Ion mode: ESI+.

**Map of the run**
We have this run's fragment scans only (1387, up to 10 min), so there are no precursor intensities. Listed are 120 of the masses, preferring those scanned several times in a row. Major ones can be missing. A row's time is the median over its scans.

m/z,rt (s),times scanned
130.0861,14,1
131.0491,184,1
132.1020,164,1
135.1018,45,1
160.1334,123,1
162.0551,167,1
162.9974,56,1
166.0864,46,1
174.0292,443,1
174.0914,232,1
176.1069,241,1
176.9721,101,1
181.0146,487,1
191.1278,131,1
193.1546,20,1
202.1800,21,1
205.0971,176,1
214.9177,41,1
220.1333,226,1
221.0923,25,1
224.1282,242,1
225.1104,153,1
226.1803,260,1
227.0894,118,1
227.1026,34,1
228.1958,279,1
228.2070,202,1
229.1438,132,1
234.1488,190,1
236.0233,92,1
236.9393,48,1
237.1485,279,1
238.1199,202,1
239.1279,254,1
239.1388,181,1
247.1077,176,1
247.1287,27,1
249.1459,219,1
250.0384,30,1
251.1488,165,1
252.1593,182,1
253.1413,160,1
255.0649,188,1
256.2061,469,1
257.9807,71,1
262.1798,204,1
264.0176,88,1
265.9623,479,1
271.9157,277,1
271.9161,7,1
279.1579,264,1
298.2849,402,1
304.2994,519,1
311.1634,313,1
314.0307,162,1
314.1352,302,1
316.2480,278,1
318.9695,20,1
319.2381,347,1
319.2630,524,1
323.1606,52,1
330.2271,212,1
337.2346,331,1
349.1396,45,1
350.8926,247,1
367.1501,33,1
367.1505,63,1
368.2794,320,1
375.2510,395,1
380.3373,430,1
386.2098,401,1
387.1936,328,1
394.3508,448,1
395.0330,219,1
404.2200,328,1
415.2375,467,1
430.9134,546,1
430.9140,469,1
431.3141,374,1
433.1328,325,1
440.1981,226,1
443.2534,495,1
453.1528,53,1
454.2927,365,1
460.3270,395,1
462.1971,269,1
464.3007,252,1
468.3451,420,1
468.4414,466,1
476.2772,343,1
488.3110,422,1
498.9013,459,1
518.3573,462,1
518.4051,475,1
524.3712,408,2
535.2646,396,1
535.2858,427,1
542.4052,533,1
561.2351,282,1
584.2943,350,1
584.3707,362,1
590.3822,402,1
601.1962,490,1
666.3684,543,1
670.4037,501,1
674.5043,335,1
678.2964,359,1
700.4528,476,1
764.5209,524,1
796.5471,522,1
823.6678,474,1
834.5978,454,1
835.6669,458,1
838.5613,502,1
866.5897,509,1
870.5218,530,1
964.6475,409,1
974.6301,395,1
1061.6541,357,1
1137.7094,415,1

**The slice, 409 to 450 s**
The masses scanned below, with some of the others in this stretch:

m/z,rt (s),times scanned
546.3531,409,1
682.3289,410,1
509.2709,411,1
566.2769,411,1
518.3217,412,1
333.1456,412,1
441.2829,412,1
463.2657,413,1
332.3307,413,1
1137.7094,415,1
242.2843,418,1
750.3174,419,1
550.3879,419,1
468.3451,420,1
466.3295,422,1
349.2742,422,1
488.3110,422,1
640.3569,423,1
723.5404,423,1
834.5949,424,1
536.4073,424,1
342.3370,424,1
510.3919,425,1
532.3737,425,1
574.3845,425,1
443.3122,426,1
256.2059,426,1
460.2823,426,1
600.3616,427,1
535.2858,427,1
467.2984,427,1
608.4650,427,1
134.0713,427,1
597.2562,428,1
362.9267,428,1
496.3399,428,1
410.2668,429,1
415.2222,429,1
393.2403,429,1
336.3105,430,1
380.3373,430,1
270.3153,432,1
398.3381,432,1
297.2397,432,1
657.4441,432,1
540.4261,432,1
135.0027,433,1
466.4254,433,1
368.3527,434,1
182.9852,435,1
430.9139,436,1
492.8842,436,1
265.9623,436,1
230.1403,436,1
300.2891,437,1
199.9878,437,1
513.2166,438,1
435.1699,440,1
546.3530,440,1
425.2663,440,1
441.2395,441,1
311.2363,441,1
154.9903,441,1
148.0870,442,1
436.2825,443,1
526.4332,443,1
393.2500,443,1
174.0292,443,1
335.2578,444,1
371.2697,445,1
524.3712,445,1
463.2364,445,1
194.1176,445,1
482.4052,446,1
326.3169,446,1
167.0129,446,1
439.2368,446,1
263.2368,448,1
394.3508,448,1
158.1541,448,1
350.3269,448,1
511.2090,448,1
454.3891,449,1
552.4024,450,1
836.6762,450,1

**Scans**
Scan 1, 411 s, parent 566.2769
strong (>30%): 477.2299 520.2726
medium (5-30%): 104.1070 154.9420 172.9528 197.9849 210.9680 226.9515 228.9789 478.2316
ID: Neutral losses: CH2O2 to 520.2726. Fragments with one fitting formula: 104.1070 C5H14NO+.

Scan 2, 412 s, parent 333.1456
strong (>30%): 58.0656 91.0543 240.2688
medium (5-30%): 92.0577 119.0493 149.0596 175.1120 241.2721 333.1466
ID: Fragments with one fitting formula: 91.0543 C7H7+, 58.0656 C3H8N+.

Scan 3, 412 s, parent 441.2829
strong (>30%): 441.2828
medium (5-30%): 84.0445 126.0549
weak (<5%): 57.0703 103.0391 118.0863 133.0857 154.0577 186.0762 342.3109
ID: Tentative composition C22H42NaO7+. This ion alone may not settle the call.

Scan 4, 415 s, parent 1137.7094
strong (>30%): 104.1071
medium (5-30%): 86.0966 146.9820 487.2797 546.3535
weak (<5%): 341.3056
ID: Fragments with one fitting formula: 104.1071 C5H14NO+, 86.0966 C5H12N+.

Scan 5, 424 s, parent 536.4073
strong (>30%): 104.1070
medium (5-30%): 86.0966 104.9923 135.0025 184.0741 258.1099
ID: Likely formula C28H58NO6P ([M+H]+, ion C28H59NO6P+).
Peak assignments: 258.1099: C8H21NO6P+ | 184.0741: C5H15NO4P+ | 104.1070: C5H14NO+ | 86.0966: C5H12N+
Ranked candidates for C28H58NO6P [M+H]+: CC(=CCOCC(O)COP(=O)([O-])OCC[N+](C)(C)C)CCCC(C)CCCC(C)CCCC(C)C (in silico), p=7% | not listed, p=93%

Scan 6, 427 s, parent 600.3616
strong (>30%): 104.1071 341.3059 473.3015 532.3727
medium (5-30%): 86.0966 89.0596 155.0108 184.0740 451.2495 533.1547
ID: Candidate ion formulas, none certain: C31H51N3NaO7+, score 0.14. Fragments with one fitting formula: 104.1071 C5H14NO+, 89.0596 C4H9O2+, 86.0966 C5H12N+.

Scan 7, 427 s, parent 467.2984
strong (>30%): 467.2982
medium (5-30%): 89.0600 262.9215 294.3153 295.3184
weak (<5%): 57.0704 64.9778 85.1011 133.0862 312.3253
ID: Tentative composition C24H44NaO7+. This ion alone may not settle the call.

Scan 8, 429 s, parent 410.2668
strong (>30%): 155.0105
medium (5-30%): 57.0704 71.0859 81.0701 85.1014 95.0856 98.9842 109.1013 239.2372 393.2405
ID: Likely CPA(16:0/0:0), CCCCCCCCCCCCCCCC(=O)OCC1COP(=O)(O)O1 or a close isomer (C19H37O6P, [M+NH4]+). Likely class: Glycerophospholipids.
Peak assignments: 393.2405: C19H38O6P+ loss of NH3 | 239.2372: C16H31O+ | 155.0105: C3H8O5P+ | 109.1013: C8H13+ | 98.9842: H4O4P+ | 95.0856: C7H11+ | 85.1014: C6H13+ | 81.0701: C6H9+ | 71.0859: C5H11+ | 57.0704: C4H9+

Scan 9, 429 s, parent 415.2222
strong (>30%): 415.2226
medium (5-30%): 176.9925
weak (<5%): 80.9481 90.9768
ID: Elutes with scan 8, and together they fit one molecule, C19H37O6P, as [M+NH4]+ there and [M+Na]+ here. Tentatively CPA(16:0/0:0), CCCCCCCCCCCCCCCC(=O)OCC1COP(=O)(O)O1 or a related isomer (C19H37O6P, [M+Na]+).
Peak assignments: 415.2226: C19H37NaO6P+ precursor | 176.9925: C3H7NaO5P+

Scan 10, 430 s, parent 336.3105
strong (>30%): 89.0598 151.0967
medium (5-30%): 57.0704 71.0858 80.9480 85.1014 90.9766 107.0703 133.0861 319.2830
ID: Tentatively Triethylene Glycol Monododecyl Ether, CCCCCCCCCCCCOCCOCCOCCO or a related isomer (C18H38O4, [M+NH4]+). Likely class: Organooxygen compounds.
Peak assignments: 151.0967: C6H15O4+ | 107.0703: C4H11O3+ | 85.1014: C6H13+ | 71.0858: C5H11+ | 57.0704: C4H9+

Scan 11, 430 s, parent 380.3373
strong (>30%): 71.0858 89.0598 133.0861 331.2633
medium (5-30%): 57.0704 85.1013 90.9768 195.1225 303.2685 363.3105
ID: Likely 3,6,9,12-Tetraoxatetracosan-1-ol, CCCCCCCCCCCCOCCOCCOCCOCCO or a close isomer (C20H42O5, [M+NH4]+). Likely class: Organooxygen compounds.
Peak assignments: 363.3105: C20H43O5+ loss of NH3 | 195.1225: C8H19O5+ | 85.1013: C6H13+ | 71.0858: C5H11+ | 57.0704: C4H9+

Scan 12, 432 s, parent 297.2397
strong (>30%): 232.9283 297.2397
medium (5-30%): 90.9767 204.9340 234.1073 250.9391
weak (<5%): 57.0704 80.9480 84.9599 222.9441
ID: Likely inorganic or metal-containing ion.

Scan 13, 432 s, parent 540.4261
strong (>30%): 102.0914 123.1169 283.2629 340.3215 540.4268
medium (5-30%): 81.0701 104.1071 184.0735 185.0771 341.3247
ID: Likely formula C31H57NO6 ([M+H]+, ion C31H58NO6+).
Peak assignments: 540.4268: C31H58NO6+ precursor | 340.3215: C21H42NO2+ | 283.2629: C18H35O2+ | 123.1169: C9H15+ | 104.1071: C5H14NO+ | 102.0914: C5H12NO+ | 81.0701: C6H9+
Ranked candidates for C31H57NO6 [M+H]+: CCCCCCCCCCCCCCCC(=O)OCCN1C(C)(C)CC(OC(=O)CCC(=O)O)CC1(C)C (in silico), p=18% | not listed, p=82%

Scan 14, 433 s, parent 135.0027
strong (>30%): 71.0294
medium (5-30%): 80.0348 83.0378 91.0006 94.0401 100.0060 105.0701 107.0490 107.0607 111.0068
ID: Unknown.

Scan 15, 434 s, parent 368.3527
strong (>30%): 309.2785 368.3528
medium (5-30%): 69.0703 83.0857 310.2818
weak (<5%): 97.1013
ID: Tentatively the lipid FA 18:1 ester of choline (C23H46NO2, [M]+).
Peak assignments: 368.3528: C23H46NO2+ precursor | 309.2785: C20H37O2+ loss of C3H9N | 97.1013: C7H13+ | 83.0857: C6H11+ | 69.0703: C5H9+

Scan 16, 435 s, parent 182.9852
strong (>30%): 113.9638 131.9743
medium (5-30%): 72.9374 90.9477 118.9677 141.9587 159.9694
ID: Likely inorganic or metal-containing ion.

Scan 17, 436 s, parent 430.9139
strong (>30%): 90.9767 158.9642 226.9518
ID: Likely salt cluster ion.

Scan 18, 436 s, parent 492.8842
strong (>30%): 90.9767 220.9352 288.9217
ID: Likely inorganic or metal-containing ion.

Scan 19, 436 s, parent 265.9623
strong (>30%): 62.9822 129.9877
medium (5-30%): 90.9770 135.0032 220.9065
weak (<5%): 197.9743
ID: Likely inorganic or metal-containing ion.

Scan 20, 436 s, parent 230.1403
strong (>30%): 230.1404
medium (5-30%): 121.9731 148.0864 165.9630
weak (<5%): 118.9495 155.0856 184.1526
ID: Tentative composition C12H16N5+. This scan alone may not settle the call.

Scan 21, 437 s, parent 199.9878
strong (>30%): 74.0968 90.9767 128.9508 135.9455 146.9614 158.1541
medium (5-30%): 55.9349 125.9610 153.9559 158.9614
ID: Likely inorganic or metal-containing ion.

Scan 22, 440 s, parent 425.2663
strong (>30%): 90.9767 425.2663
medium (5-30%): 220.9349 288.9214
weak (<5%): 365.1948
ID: Ion formula C25H38NaO4+; adduct and structure open. This ion alone may not settle the call.

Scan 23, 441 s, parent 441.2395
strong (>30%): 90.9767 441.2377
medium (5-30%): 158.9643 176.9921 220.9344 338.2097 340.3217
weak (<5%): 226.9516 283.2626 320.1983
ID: Tentative composition C21H39NaO6P+. This scan alone may not settle the call.

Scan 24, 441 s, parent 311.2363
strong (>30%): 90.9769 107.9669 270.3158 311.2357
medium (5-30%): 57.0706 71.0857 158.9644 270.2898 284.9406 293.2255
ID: Tentative composition C22H31O+. This scan alone may not settle the call. Much of the strong signal is not assigned to this ion.

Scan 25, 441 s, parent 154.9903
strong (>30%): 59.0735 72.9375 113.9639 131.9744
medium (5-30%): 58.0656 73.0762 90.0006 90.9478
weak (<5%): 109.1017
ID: Likely inorganic or metal-containing ion.

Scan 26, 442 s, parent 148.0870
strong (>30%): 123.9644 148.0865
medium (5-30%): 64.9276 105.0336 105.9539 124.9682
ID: Tentative composition C8H10N3+. This scan alone may not settle the call. Much of the strong signal is not assigned to this ion.

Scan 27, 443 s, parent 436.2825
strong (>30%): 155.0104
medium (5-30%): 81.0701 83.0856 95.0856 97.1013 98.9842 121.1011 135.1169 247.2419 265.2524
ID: Tentative composition C21H43NO6P+. Likely class: Glycerophospholipids.
Peak assignments: 265.2524: C18H33O+ | 247.2419: C18H31+ | 155.0104: C3H8O5P+ | 135.1169: C10H15+ | 121.1011: C9H13+ | 98.9842: H4O4P+ | 97.1013: C7H13+ | 95.0856: C7H11+ | 83.0856: C6H11+ | 81.0701: C6H9+

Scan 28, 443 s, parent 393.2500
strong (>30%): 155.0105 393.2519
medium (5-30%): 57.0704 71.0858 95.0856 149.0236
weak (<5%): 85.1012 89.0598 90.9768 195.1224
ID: Fragments with one fitting formula: 95.0856 C7H11+, 89.0598 C4H9O2+, 85.1012 C6H13+, 71.0858 C5H11+, 57.0704 C4H9+.

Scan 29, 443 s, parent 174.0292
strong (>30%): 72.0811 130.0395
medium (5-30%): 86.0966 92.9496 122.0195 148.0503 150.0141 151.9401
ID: Neutral losses: CO2 to 130.0395.

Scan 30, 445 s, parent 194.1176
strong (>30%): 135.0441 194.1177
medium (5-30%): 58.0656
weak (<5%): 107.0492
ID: [M]+ of C11H16NO2; best candidate, uncertain: (4-carboxyphenyl)methyl-trimethylazanium, C[N+](C)(C)Cc1ccc(C(=O)O)cc1.
Peak assignments: 194.1177: C11H16NO2+ precursor | 135.0441: C8H7O2+ loss of C3H9N | 107.0492: C7H7O+ loss of C4H9NO | 58.0656: C3H8N+
Ranked candidates for C11H16NO2 [M]+: (4-carboxyphenyl)methyl-trimethylazanium, C[N+](C)(C)Cc1ccc(C(=O)O)cc1, p=58% | (3-carboxyphenyl)methyl-trimethylazanium, C[N+](C)(C)Cc1cccc(C(=O)O)c1, p=6% | not listed, p=36%

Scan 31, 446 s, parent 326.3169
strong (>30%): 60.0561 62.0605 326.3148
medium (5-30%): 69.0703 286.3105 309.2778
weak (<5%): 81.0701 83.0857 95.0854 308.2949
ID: Tentative composition C19H40N3O+. This scan alone may not settle the call.
Peak assignments: 326.3148: C19H40N3O+ precursor | 286.3105: C18H40NO+ loss of CN2 | 95.0854: C7H11+ | 83.0857: C6H11+ | 81.0701: C6H9+ | 69.0703: C5H9+ | 62.0605: C2H8NO+
Ranked candidates for C19H39N3O [M+H]+: N-(diaminomethylidene)octadecanamide, CCCCCCCCCCCCCCCCCC(=O)N=C(N)N, p=10% | not listed, p=90%

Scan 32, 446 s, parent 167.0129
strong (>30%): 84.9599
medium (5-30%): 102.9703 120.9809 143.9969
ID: Likely inorganic or metal-containing ion.

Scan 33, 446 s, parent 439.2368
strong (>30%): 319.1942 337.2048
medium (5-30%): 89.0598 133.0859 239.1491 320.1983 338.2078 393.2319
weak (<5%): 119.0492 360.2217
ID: Neutral losses: CH2O2 to 393.2319. Fragments with one fitting formula: 133.0859 C6H13O3+, 89.0598 C4H9O2+.

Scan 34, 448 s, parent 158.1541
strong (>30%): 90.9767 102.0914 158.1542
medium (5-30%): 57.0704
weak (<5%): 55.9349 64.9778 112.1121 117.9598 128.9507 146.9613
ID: Likely formula C9H19NO ([M+H]+, ion C9H20NO+). This scan alone may not settle the call.
Peak assignments: 158.1542: C9H20NO+ precursor | 112.1121: C7H14N+ loss of C2H6O | 102.0914: C5H12NO+ loss of C4H8 | 57.0704: C4H9+

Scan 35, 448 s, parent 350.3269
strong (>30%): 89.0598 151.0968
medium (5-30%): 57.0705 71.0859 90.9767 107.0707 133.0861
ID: Tentatively 2-[2-(2-tridecoxyethoxy)ethoxy]ethanol, CCCCCCCCCCCCCOCCOCCOCCO or a related isomer (C19H40O4, [M+NH4]+). Likely class: Organooxygen compounds.
Peak assignments: 151.0968: C6H15O4+ | 107.0707: C4H11O3+ | 71.0859: C5H11+ | 57.0705: C4H9+

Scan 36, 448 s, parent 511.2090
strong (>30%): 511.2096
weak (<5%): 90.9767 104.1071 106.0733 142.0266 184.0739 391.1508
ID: Tentative composition C30H32NaO6+. This scan alone may not settle the call.

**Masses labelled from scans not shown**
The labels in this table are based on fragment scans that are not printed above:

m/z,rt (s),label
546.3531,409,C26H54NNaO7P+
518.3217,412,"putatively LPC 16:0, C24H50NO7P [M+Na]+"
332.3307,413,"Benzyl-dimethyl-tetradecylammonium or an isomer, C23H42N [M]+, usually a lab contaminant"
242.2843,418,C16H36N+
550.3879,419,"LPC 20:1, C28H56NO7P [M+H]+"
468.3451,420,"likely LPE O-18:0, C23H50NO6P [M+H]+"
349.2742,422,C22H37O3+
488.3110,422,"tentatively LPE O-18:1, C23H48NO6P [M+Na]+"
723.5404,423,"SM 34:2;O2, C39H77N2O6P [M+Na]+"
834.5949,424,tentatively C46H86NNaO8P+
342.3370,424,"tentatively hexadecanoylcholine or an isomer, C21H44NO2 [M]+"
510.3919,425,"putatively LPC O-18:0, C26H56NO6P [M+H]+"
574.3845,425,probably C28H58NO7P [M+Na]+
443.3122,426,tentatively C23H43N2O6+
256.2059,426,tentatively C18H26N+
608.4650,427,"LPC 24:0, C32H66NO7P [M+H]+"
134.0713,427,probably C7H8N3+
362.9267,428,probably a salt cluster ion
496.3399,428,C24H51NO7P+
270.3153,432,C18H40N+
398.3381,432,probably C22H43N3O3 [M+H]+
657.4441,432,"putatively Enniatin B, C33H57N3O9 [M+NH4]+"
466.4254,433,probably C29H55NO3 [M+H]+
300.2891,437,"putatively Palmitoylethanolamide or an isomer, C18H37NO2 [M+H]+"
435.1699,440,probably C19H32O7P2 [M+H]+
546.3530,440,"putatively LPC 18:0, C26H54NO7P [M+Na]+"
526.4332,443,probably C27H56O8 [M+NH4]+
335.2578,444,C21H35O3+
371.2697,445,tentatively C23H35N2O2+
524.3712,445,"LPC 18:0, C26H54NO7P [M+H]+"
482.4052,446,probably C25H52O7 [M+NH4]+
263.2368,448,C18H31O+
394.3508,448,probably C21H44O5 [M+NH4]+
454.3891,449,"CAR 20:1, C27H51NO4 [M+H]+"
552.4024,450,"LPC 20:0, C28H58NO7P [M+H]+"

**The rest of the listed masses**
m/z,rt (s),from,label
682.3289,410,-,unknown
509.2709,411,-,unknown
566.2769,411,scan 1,unknown
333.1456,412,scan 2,unknown
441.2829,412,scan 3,tentatively C22H42NaO7+
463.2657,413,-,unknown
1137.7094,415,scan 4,unknown
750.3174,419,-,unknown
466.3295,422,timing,probably [M+H]+ of the molecule that gives 488.3110 (tentatively LPE O-18:1)
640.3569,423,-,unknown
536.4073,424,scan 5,probably C28H58NO6P [M+H]+
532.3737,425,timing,probably [M+Na]+ of the molecule that gives 510.3919 (putatively LPC O-18:0)
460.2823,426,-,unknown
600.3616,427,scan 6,unknown
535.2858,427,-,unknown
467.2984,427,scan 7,tentatively C24H44NaO7+
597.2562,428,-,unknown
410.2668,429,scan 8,"likely CPA(16:0/0:0) or an isomer, C19H37O6P [M+NH4]+"
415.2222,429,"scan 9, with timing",probably [M+Na]+ of the molecule that gives 410.2668 (likely CPA(16:0/0:0) or an isomer)
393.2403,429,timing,probably [M+H]+ of the molecule that gives 410.2668 (likely CPA(16:0/0:0) or an isomer)
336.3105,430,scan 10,"tentatively Triethylene Glycol Monododecyl Ether or an isomer, C18H38O4 [M+NH4]+, usually a lab contaminant"
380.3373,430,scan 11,"likely 3,6,9,12-Tetraoxatetracosan-1-ol or an isomer, C20H42O5 [M+NH4]+, usually a lab contaminant"
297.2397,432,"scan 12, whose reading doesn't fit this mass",unknown
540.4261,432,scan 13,probably C31H57NO6 [M+H]+
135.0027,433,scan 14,unknown
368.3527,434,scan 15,"tentatively FA 18:1 ester of choline, C23H46NO2 [M]+"
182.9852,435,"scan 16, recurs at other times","probably an inorganic or metal-containing ion (perhaps background, or a peak's tail)"
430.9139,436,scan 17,probably a salt cluster ion
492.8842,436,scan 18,probably an inorganic or metal-containing ion
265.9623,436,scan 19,probably an inorganic or metal-containing ion
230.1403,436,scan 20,tentatively C12H16N5+
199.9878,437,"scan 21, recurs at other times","probably an inorganic or metal-containing ion (perhaps background, or a peak's tail)"
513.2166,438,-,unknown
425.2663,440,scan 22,probably C25H38NaO4+
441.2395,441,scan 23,tentatively C21H39NaO6P+
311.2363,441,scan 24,tentatively C22H31O+ (the spectrum may be mixed)
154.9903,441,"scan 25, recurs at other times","probably an inorganic or metal-containing ion (perhaps background, or a peak's tail)"
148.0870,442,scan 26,tentatively C8H10N3+ (the spectrum may be mixed)
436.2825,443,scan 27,tentatively C21H43NO6P+
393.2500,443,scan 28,unknown
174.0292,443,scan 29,unknown
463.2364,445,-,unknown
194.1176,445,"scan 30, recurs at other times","tentatively (4-carboxyphenyl)methyl-trimethylazanium, C11H16NO2 [M]+, usually a lab contaminant (perhaps background, or a peak's tail)"
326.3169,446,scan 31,tentatively C19H40N3O+
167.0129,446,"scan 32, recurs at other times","probably an inorganic or metal-containing ion (perhaps background, or a peak's tail)"
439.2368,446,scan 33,unknown
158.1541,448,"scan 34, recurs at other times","probably C9H19NO [M+H]+ (perhaps background, or a peak's tail)"
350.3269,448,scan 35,"tentatively 2-[2-(2-tridecoxyethoxy)ethoxy]ethanol or an isomer, C19H40O4 [M+NH4]+, usually a lab contaminant"
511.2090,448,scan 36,tentatively C30H32NaO6+
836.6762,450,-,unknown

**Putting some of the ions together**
- At 422 s, 2 masses probably come from one molecule, tentatively LPE O-18:1 (C23H48NO6P): 488.3110 [M+Na]+ and 466.3295 [M+H]+.
- At 425 s, 2 masses probably come from one molecule, putatively LPC O-18:0 (C26H56NO6P): 510.3919 [M+H]+ and 532.3737 [M+Na]+.
- At 429 s, 3 masses probably come from one molecule, likely CPA(16:0/0:0) or an isomer (C19H37O6P): 410.2668 [M+NH4]+, 393.2403 [M+H]+ and 415.2222 [M+Na]+.